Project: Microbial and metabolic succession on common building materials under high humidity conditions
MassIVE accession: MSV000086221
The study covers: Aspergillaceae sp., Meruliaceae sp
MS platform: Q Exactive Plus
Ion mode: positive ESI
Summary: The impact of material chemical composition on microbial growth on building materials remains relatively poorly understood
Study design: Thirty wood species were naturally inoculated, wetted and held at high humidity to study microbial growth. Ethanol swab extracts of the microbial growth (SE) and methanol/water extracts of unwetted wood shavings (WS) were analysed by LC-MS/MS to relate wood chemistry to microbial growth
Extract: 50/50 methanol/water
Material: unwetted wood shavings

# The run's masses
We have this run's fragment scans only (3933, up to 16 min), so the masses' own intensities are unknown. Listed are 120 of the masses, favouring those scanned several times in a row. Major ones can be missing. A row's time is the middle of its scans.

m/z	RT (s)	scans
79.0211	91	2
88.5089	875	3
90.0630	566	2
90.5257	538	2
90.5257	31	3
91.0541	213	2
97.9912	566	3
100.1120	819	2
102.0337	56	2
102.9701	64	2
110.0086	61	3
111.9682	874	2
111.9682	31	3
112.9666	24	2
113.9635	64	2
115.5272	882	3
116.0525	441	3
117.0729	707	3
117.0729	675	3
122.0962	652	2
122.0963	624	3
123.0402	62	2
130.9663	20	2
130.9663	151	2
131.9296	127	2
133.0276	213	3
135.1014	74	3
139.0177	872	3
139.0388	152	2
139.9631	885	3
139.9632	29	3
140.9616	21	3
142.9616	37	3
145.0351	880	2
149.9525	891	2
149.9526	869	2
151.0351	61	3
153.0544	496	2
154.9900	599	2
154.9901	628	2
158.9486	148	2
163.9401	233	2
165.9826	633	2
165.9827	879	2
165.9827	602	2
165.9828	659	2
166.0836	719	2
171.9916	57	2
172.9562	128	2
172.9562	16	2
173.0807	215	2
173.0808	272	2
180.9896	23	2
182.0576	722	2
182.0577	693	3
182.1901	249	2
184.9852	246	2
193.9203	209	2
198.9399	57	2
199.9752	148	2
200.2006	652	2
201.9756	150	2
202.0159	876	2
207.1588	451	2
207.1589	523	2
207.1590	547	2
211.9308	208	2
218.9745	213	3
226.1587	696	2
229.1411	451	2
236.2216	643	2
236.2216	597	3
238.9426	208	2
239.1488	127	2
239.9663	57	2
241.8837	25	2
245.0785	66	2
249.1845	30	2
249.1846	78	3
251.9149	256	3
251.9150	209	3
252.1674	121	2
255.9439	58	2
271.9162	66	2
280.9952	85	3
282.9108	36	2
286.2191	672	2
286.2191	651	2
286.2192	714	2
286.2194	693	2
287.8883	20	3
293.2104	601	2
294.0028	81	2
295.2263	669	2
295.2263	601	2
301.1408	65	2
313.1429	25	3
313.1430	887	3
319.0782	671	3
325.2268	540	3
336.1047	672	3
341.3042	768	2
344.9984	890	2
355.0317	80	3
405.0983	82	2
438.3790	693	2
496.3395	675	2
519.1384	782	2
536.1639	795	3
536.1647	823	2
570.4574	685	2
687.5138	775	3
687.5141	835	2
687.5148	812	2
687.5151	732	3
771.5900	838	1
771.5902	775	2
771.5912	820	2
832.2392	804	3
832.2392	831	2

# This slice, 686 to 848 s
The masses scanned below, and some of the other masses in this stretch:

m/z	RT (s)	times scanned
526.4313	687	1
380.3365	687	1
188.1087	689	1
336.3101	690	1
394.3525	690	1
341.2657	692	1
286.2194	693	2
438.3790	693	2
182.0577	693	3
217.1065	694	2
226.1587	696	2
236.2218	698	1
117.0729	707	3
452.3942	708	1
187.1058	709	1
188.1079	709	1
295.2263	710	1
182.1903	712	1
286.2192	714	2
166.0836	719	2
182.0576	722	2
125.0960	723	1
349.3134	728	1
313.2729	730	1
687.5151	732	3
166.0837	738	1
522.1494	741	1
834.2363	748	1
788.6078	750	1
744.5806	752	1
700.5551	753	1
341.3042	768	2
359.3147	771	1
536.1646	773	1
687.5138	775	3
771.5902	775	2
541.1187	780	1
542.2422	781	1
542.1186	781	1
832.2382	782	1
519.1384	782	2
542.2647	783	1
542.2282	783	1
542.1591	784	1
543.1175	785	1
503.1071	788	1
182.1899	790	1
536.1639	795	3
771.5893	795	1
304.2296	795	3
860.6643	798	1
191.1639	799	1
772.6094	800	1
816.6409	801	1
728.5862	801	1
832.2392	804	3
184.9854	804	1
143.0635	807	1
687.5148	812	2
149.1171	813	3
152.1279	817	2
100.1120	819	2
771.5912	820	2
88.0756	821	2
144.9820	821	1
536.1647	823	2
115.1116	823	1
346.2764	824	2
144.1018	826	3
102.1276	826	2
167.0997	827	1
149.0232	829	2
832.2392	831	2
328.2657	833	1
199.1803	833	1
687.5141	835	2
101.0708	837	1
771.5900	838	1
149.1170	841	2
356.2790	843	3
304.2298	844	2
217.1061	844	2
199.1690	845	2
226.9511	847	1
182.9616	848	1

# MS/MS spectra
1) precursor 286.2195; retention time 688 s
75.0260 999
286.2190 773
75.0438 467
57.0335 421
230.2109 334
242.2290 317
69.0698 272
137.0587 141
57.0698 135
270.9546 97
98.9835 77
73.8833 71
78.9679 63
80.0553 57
Losses from the precursor: CO2 to 242.2290. By mass alone: 75.0438 C3H7O2+, 69.0698 C5H9+, 57.0698 C4H9+, 57.0335 C3H5O+.

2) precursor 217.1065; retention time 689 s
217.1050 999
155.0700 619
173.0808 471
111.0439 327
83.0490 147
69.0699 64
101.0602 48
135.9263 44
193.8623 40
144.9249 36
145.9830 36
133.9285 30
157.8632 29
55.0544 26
[M+H]+ of C10H16O5; a weak lead is Lactone G (AA-DEG), O=C1CCCCC(=O)OCCOCCO1 or something close to it. (p = 0.66).
Structure candidates, most likely first:
- Lactone G (AA-DEG), O=C1CCCCC(=O)OCCOCCO1 as [M+H]+: 46%
- bis(2-hydroxyethyl) hexanedioate, O=C(CCCCC(=O)OCCO)OCCO as [M+H-H2O]+: 7%
- 6-[2-(2-hydroxyethoxy)ethoxy]-6-oxohexanoic acid, O=C(O)CCCCC(=O)OCCOCCO as [M+H-H2O]+: 6%
- not listed: 41%
Assigned peaks:
- 55.0544 C4H7+
- 69.0699 C5H9+
- 83.0490 C5H7O+
- 101.0602 C5H9O2+
- 111.0439 C6H7O2+
- 155.0700 C8H11O3+ loss of C2H6O2
- 173.0808 C8H13O4+ loss of C2H4O
- 217.1050 precursor

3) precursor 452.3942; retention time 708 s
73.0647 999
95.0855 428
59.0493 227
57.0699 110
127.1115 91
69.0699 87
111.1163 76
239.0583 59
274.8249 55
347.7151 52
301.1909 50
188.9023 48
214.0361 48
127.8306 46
By mass alone: 111.1163 C8H15+, 95.0855 C7H11+, 69.0699 C5H9+, 59.0493 C3H7O+, 57.0699 C4H9+.

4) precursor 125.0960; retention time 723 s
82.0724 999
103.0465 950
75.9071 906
Best ion formula, uncertain: C8H13O+.

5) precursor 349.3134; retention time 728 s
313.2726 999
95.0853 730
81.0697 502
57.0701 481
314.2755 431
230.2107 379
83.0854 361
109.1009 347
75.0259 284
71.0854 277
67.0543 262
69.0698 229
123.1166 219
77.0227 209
Best ion formula, uncertain: C19H42NO4+. The selected precursor is its M+1 isotope peak. (p = 0.73)

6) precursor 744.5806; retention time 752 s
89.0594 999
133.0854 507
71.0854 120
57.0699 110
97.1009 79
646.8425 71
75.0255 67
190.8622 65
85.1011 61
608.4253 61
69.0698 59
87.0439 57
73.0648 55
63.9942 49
[M+NH4]+ of C38H78O12; a weak lead is CCCCCCCCCCCCCCCCOCCOCCOCCOCCOCCOCCOCCOCCOCCOCCOCCO or something close to it. (p = 0.62). Likely class: Organooxygen compounds.
Assigned peaks:
- 57.0699 C4H9+
- 69.0698 C5H9+
- 71.0854 C5H11+
- 73.0648 C4H9O+
- 85.1011 C6H13+
- 87.0439 C4H7O2+
- 89.0594 C4H9O2+
- 97.1009 C7H13+
- 133.0854 C6H13O3+

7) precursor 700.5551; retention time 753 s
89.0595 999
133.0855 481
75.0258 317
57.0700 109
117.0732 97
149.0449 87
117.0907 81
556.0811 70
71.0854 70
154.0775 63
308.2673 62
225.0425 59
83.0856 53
Likely formula C36H74O11 ([M+NH4]+, ion C36H78NO11+). (p = 0.80). Likely class: Organooxygen compounds.
Structure candidates for C36H74O11 [M+NH4]+, most likely first:
- CCCCCCCCCCCCCCCCOCCOCCOCCOCCOCCOCCOCCOCCOCCOCCO: 49%
- not listed: 51%
Assigned peaks:
- 57.0700 C4H9+
- 71.0854 C5H11+
- 83.0856 C6H11+
- 89.0595 C4H9O2+
- 117.0907 C6H13O2+
- 133.0855 C6H13O3+
- 149.0449 C5H9O5+

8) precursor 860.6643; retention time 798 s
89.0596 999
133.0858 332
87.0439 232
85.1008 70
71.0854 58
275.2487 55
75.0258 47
[M+NH4]+ of C44H90O14; a weak lead is CCCCCCCCCCCCCCCCCCOCCOCCOCCOCCOCCOCCOCCOCCOCCOCCOCCOCCOCCO or something close to it. (p = 0.58). Likely class: Organooxygen compounds.
Assigned peaks:
- 71.0854 C5H11+
- 85.1008 C6H13+
- 87.0439 C4H7O2+
- 89.0596 C4H9O2+
- 133.0858 C6H13O3+

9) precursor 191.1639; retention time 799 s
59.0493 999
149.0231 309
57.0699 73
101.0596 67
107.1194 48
Likely formula C10H22O3 ([M+H]+, ion C10H23O3+). (p = 0.94). Likely class: Organooxygen compounds.
Structure candidates for C10H22O3 [M+H]+, most likely first:
- 3-(3-butoxypropoxy)propan-1-ol, CCCCOCCCOCCCO (in silico): 15%
- 3-[3-(2-methylpropoxy)propoxy]propan-1-ol, CC(C)COCCCOCCCO: 8%
- 3-[3-[(2-methylpropan-2-yl)oxy]propoxy]propan-1-ol, CC(C)(C)OCCCOCCCO: 4%
- not listed: 73%
Assigned peaks:
- 57.0699 C4H9+
- 59.0493 C3H7O+
- 101.0596 C5H9O2+

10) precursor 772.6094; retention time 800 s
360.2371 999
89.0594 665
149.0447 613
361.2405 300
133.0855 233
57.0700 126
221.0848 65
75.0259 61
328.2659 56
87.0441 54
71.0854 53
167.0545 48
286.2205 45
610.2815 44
Best ion formula, uncertain: C40H86NO12+. (p = 0.69).
Assigned peaks:
- 57.0700 C4H9+
- 71.0854 C5H11+
- 87.0441 C4H7O2+
- 89.0594 C4H9O2+
- 133.0855 C6H13O3+
- 149.0447 C5H9O5+
- 167.0545 C5H11O6+
- 360.2371 C18H34NO6+

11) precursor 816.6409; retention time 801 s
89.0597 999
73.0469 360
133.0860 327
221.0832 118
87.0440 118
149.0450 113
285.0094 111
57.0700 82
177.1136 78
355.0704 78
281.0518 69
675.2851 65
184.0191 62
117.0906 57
[M+NH4]+ of C42H86O13; a weak lead is CCCCCCCCCCCCCCCCCCOCCOCCOCCOCCOCCOCCOCCOCCOCCOCCOCCOCCO or something close to it. (p = 0.51).
Structure candidates for C42H86O13 [M+NH4]+, most likely first:
- CCCCCCCCCCCCCCCCCCOCCOCCOCCOCCOCCOCCOCCOCCOCCOCCOCCOCCO: 41%
- CCCCCCCCCCOCCOCCOCCOCCOCCOCCOCCOCCOCCOCCOCCOCCOCCCCCCCC: 12%
- CCCCCCCCCOCCOCCOCCOCCOCCOCCOCCOCCOCCOCCOCCOCCOCCCCCCCCC: 10%
- not listed: 37%
Assigned peaks:
- 57.0700 C4H9+
- 87.0440 C4H7O2+
- 89.0597 C4H9O2+
- 117.0906 C6H13O2+
- 133.0860 C6H13O3+
- 149.0450 C5H9O5+
- 221.0832 C15H11NO+•
- 281.0518 C9H13O10+

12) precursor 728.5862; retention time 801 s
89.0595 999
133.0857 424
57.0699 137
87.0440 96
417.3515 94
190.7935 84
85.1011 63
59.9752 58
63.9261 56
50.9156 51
[M+NH4]+ of C38H78O11; a weak lead is CCCCCCCCCCCCCCCCCCOCCOCCOCCOCCOCCOCCOCCOCCOCCOCCO or something close to it. (p = 0.57). Likely class: Organooxygen compounds.
Assigned peaks:
- 57.0699 C4H9+
- 85.1011 C6H13+
- 87.0440 C4H7O2+

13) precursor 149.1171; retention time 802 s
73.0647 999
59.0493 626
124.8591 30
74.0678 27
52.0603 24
Likely formula C7H16O3 ([M+H]+, ion C7H17O3+). (p = 0.97).
Structure candidates for C7H16O3 [M+H]+, most likely first:
- 1-(1-methoxypropan-2-yloxy)propan-2-ol, COCC(C)OCC(C)O: 10%
- not listed: 90%
Assigned peaks:
- 59.0493 C3H7O+ loss of C4H10O2
- 73.0647 C4H9O+ loss of C3H8O2

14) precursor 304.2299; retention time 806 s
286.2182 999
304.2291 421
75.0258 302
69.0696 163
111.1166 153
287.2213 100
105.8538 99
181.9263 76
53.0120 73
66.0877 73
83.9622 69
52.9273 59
Best ion formula, uncertain: C16H34NO2S+. This scan alone may not settle the call. (p = 0.83).
Structure candidates for C16H33NO2S [M+H]+, most likely first:
- 4-[[methyl(9-sulfanylnonyl)amino]methyl]oxan-4-ol, CN(CCCCCCCCCS)CC1(O)CCOCC1: 27%
- not listed: 73%
Assigned peaks:
- 69.0696 C5H9+
- 75.0258 C3H7S+
- 111.1166 C8H15+
- 286.2182 C16H32NOS+ loss of H2O
- 304.2291 precursor

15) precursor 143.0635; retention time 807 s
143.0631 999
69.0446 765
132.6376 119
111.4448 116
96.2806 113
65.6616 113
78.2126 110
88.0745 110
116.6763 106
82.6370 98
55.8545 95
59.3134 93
Likely formula C6H10N2S ([M+H]+, ion C6H11N2S+).

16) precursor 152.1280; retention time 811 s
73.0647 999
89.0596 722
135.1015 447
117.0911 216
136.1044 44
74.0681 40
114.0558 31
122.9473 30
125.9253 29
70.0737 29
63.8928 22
Likely 2-(2-Ethoxyethoxy)ethanol, CCOCCOCCO (C6H14O3, [M+NH4]+). (p = 0.80). Likely class: Organooxygen compounds.
Structure candidates for C6H14O3 [M+NH4]+, most likely first:
- 2-(2-Ethoxyethoxy)ethanol, CCOCCOCCO: 80%
- not listed: 20%
Assigned peaks:
- 73.0647 C4H9O+ (*CCOCC)
- 89.0596 C4H9O2+
- 117.0911 C6H13O2+ loss of H2O + NH3
- 135.1015 C6H15O3+ loss of NH3

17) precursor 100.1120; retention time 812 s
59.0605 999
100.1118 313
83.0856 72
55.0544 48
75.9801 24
The ion is C6H14N+. Some main peaks are unassigned, so the spectrum may be mixed.

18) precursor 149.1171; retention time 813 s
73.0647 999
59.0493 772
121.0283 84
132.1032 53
Likely formula C7H16O3 ([M+H]+, ion C7H17O3+). (p = 0.98). Likely class: Organooxygen compounds.
Structure candidates for C7H16O3 [M+H]+, most likely first:
- 1-(1-methoxypropan-2-yloxy)propan-2-ol, COCC(C)OCC(C)O: 21%
- 2-(2-methoxypropoxy)propan-1-ol, COC(C)COC(C)CO: 3%
- not listed: 76%
Assigned peaks:
- 59.0493 C3H7O+ loss of C4H10O2
- 73.0647 C4H9O+ loss of C3H8O2

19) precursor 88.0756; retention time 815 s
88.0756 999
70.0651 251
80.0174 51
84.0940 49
Likely formula C4H9NO ([M+H]+, ion C4H10NO+). (p = 0.98).
Structure candidates for C4H9NO [M+H]+, most likely first:
- 2-(1-Aziridinyl)ethanol, OCCN1CC1: 28%
- 3-aminobut-3-en-2-ol, C=C(N)C(C)O: 6%
- (1-methylaziridin-2-yl)methanol, CN1CC1CO: 6%
- not listed: 60%
Assigned peaks:
- 70.0651 C4H8N+ loss of H2O
- 88.0756 precursor

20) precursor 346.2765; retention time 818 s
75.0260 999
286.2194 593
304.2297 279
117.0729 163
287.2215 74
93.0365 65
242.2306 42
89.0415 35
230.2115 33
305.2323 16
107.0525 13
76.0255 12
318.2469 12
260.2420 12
Ranked ion formulas (unconfirmed): C19H40NO2S+, score 0.21. Losses from the precursor: C3H6 to 304.2297.

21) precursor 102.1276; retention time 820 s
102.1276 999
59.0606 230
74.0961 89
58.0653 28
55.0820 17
The ion is C6H16N+.

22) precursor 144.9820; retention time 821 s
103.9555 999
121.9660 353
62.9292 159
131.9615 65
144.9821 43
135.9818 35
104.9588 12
Likely inorganic or metal-containing ion. (p = 0.80)

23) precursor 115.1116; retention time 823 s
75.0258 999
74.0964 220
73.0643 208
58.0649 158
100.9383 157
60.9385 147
Likely formula C7H14O ([M+H]+, ion C7H15O+).

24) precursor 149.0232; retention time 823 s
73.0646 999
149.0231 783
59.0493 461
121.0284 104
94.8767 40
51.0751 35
Best ion formula, uncertain: C8H5O3+. Some main peaks are unassigned, so the spectrum may be mixed.

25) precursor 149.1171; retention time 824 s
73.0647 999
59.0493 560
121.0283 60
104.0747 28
Likely formula C7H16O3 ([M+H]+, ion C7H17O3+). (p = 0.98). Likely class: Organooxygen compounds.
Structure candidates for C7H16O3 [M+H]+, most likely first:
- 1-(1-methoxypropan-2-yloxy)propan-2-ol, COCC(C)OCC(C)O: 21%
- 2-(2-methoxypropoxy)propan-1-ol, COC(C)COC(C)CO: 3%
- not listed: 76%
Assigned peaks:
- 59.0493 C3H7O+ loss of C4H10O2
- 73.0647 C4H9O+ loss of C3H8O2

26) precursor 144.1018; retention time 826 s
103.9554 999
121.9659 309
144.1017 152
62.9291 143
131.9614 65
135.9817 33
Likely inorganic or metal-containing ion. (p = 0.80)

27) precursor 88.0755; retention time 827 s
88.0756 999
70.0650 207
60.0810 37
Likely formula C4H9NO ([M+H]+, ion C4H10NO+). (p = 0.96).
Structure candidates for C4H9NO [M+H]+, most likely first:
- Isobutyramide, CC(C)C(N)=O: 12%
- 2-(1-Aziridinyl)ethanol, OCCN1CC1: 5%
- pyrrolidin-3-ol, OC1CCNC1: 3%
- not listed: 80%
Assigned peaks:
- 60.0810 C3H10N+ loss of CO
- 70.0650 C4H8N+ loss of H2O
- 88.0756 precursor

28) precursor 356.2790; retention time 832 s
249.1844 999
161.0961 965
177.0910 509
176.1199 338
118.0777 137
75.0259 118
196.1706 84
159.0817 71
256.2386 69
Best ion formula, uncertain: C20H38NO4+. (p = 0.78).
Assigned peaks:
- 118.0777 C9H10+•
- 161.0961 C11H13O+
- 176.1199 C12H16O+•
- 177.0910 C11H13O2+
- 196.1706 C12H22NO+

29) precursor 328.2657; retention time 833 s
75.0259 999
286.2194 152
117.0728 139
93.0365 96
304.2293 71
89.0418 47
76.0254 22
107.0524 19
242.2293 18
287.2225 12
Ranked ion formulas (unconfirmed): C19H38NOS+, score 0.29. Losses from the precursor: C3H6 to 286.2194.

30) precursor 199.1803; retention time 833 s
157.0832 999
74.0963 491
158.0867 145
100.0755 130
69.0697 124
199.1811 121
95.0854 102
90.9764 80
Likely formula C11H22N2O ([M+H]+, ion C11H23N2O+). Some main peaks are unassigned, so the spectrum may be mixed.

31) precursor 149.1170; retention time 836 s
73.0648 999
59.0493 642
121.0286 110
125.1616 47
Likely formula C7H16O3 ([M+H]+, ion C7H17O3+). (p = 0.98).
Structure candidates for C7H16O3 [M+H]+, most likely first:
- 1-(1-methoxypropan-2-yloxy)propan-2-ol, COCC(C)OCC(C)O: 21%
- 2-(2-methoxypropoxy)propan-1-ol, COC(C)COC(C)CO: 3%
- not listed: 76%
Assigned peaks:
- 59.0493 C3H7O+ loss of C4H10O2
- 73.0648 C4H9O+ loss of C3H8O2

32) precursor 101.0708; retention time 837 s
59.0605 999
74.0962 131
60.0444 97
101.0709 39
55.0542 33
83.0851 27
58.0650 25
Likely formula C4H8N2O ([M+H]+, ion C4H9N2O+). This scan alone may not settle the call. (p = 0.74).
Structure candidates for C4H8N2O [M+H]+, most likely first:
- N-(1-aminoethylidene)acetamide, CC(=O)N=C(C)N: 18%
- N-(methyliminomethyl)acetamide, CN=CNC(C)=O: 4%
- not listed: 78%
Assigned peaks:
- 59.0605 C2H7N2+ loss of C2H2O
- 60.0444 C2H6NO+ loss of C2H3N
- 101.0709 precursor

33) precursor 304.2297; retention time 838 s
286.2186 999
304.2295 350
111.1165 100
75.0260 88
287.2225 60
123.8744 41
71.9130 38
Best ion formula, uncertain: C16H34NO2S+. This scan alone may not settle the call. (p = 0.71).
Structure candidates for C16H33NO2S [M+H]+, most likely first:
- 4-[[methyl(9-sulfanylnonyl)amino]methyl]oxan-4-ol, CN(CCCCCCCCCS)CC1(O)CCOCC1: 23%
- not listed: 77%
Assigned peaks:
- 75.0260 C3H7S+
- 111.1165 C8H15+
- 286.2186 C16H32NOS+ loss of H2O
- 304.2295 precursor

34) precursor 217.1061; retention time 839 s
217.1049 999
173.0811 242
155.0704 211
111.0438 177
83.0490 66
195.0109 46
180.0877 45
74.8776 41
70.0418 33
Likely formula C10H16O5 ([M+H]+, ion C10H17O5+). (p = 0.78).
Assigned peaks:
- 83.0490 C5H7O+
- 111.0438 C6H7O2+
- 155.0704 C8H11O3+ loss of C2H6O2
- 173.0811 C8H13O4+ loss of C2H4O
- 217.1049 precursor

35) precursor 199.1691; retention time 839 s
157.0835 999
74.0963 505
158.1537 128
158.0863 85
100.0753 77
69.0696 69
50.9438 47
Likely formula C12H22O2 ([M+H]+, ion C12H23O2+). Some main peaks are unassigned, so the spectrum may be mixed.

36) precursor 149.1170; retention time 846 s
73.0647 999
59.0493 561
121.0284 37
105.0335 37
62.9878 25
Likely formula C7H16O3 ([M+H]+, ion C7H17O3+). (p = 0.98). Likely class: Organooxygen compounds.
Structure candidates for C7H16O3 [M+H]+, most likely first:
- 1-(1-methoxypropan-2-yloxy)propan-2-ol, COCC(C)OCC(C)O: 21%
- 2-(2-methoxypropoxy)propan-1-ol, COC(C)COC(C)CO: 3%
- not listed: 76%
Assigned peaks:
- 59.0493 C3H7O+ loss of C4H10O2
- 73.0647 C4H9O+ loss of C3H8O2

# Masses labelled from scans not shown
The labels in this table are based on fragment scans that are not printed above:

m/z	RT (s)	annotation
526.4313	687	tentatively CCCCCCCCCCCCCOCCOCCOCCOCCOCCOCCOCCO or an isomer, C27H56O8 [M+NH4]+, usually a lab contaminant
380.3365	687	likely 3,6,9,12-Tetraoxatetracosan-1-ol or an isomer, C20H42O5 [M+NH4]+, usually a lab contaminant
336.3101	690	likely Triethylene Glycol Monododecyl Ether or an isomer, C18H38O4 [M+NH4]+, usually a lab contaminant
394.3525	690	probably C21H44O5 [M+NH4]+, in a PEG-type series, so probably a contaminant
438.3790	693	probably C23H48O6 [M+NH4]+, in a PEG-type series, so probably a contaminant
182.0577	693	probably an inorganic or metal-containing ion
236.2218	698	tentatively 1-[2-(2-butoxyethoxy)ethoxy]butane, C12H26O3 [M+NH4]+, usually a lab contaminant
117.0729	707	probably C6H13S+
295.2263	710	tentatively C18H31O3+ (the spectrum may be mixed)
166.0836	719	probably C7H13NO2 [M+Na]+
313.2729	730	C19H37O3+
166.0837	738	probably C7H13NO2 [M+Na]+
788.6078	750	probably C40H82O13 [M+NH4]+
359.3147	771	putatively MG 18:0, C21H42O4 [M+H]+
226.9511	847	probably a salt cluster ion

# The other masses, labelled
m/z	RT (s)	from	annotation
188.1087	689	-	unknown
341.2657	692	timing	probably [M+Na]+ of the molecule that gives 336.3101 (likely Triethylene Glycol Monododecyl Ether or an isomer), usually a lab contaminant
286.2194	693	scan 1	unknown
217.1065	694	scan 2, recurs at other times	tentatively Lactone G (AA-DEG) or an isomer, C10H16O5 [M+H]+, usually a lab contaminant (perhaps background, or a peak's tail)
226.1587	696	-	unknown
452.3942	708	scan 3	unknown
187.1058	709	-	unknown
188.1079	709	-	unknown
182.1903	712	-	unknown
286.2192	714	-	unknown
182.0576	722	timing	probably [M+K]+ of the molecule that gives 166.0836 (C7H13NO2)
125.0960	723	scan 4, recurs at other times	tentatively C8H13O+ (perhaps background, or a peak's tail)
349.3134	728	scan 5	perhaps an isotope peak of C19H42NO4+
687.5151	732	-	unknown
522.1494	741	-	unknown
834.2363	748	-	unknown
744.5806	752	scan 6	tentatively CCCCCCCCCCCCCCCCOCCOCCOCCOCCOCCOCCOCCOCCOCCOCCOCCO or an isomer, C38H78O12 [M+NH4]+, usually a lab contaminant
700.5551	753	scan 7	probably C36H74O11 [M+NH4]+
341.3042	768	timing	probably [M+H-H2O]+ of the molecule that gives 359.3147 (putatively MG 18:0)
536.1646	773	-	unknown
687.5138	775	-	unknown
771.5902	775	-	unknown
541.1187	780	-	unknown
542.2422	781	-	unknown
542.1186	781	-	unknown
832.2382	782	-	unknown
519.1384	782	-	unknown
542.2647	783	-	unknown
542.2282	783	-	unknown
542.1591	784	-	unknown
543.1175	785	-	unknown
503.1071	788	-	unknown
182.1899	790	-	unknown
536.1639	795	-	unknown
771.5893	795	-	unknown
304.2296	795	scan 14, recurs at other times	tentatively C16H34NO2S+ (perhaps background, or a peak's tail)
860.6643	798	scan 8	tentatively CCCCCCCCCCCCCCCCCCOCCOCCOCCOCCOCCOCCOCCOCCOCCOCCOCCOCCOCCO or an isomer, C44H90O14 [M+NH4]+, usually a lab contaminant
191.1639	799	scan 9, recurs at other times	probably C10H22O3 [M+H]+ (perhaps background, or a peak's tail)
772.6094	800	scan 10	tentatively C40H86NO12+
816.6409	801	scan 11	tentatively CCCCCCCCCCCCCCCCCCOCCOCCOCCOCCOCCOCCOCCOCCOCCOCCOCCOCCO or an isomer, C42H86O13 [M+NH4]+, usually a lab contaminant
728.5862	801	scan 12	tentatively CCCCCCCCCCCCCCCCCCOCCOCCOCCOCCOCCOCCOCCOCCOCCOCCO or an isomer, C38H78O11 [M+NH4]+, usually a lab contaminant
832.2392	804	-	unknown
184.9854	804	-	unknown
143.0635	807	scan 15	probably C6H10N2S [M+H]+
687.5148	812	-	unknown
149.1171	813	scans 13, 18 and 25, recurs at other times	probably C7H16O3 [M+H]+ (perhaps background, or a peak's tail)
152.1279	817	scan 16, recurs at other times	likely 2-(2-Ethoxyethoxy)ethanol, C6H14O3 [M+NH4]+, usually a lab contaminant (perhaps background, or a peak's tail)
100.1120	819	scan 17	probably C6H14N+ (the spectrum may be mixed)
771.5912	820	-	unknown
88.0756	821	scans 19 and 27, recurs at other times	probably C4H9NO [M+H]+ (perhaps background, or a peak's tail)
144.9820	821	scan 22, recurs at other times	probably an inorganic or metal-containing ion (perhaps background, or a peak's tail)
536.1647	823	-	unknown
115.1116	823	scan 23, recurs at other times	probably C7H14O [M+H]+ (perhaps background, or a peak's tail)
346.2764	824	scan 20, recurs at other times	unknown (perhaps background, or a peak's tail)
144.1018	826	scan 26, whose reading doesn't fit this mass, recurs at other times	unknown (perhaps background, or a peak's tail)
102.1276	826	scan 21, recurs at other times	probably C6H16N+ (perhaps background, or a peak's tail)
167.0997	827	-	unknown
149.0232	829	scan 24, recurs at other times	tentatively C8H5O3+ (the spectrum may be mixed) (perhaps background, or a peak's tail)
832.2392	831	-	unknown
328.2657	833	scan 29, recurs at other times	unknown (perhaps background, or a peak's tail)
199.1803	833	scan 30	probably C11H22N2O [M+H]+ (the spectrum may be mixed)
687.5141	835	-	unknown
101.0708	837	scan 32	probably C4H8N2O [M+H]+
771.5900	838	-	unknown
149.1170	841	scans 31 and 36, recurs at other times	probably C7H16O3 [M+H]+ (perhaps background, or a peak's tail)
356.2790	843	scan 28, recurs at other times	tentatively C20H38NO4+ (perhaps background, or a peak's tail)
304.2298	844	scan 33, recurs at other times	tentatively C16H34NO2S+ (perhaps background, or a peak's tail)
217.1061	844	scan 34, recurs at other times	probably C10H16O5 [M+H]+ (perhaps background, or a peak's tail)
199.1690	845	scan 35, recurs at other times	probably C12H22O2 [M+H]+ (the spectrum may be mixed) (perhaps background, or a peak's tail)
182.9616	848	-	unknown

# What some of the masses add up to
- At 690 s, 2 masses probably come from one molecule, likely Triethylene Glycol Monododecyl Ether or an isomer (C18H38O4), usually a lab contaminant: 336.3101 [M+NH4]+ and 341.2657 [M+Na]+.
- At 719 s, 2 masses probably come from one molecule, C7H13NO2: 166.0836 [M+Na]+ and 182.0576 [M+K]+.
- At 771 s, 2 masses probably come from one molecule, putatively MG 18:0 (C21H42O4): 359.3147 [M+H]+ and 341.3042 [M+H-H2O]+.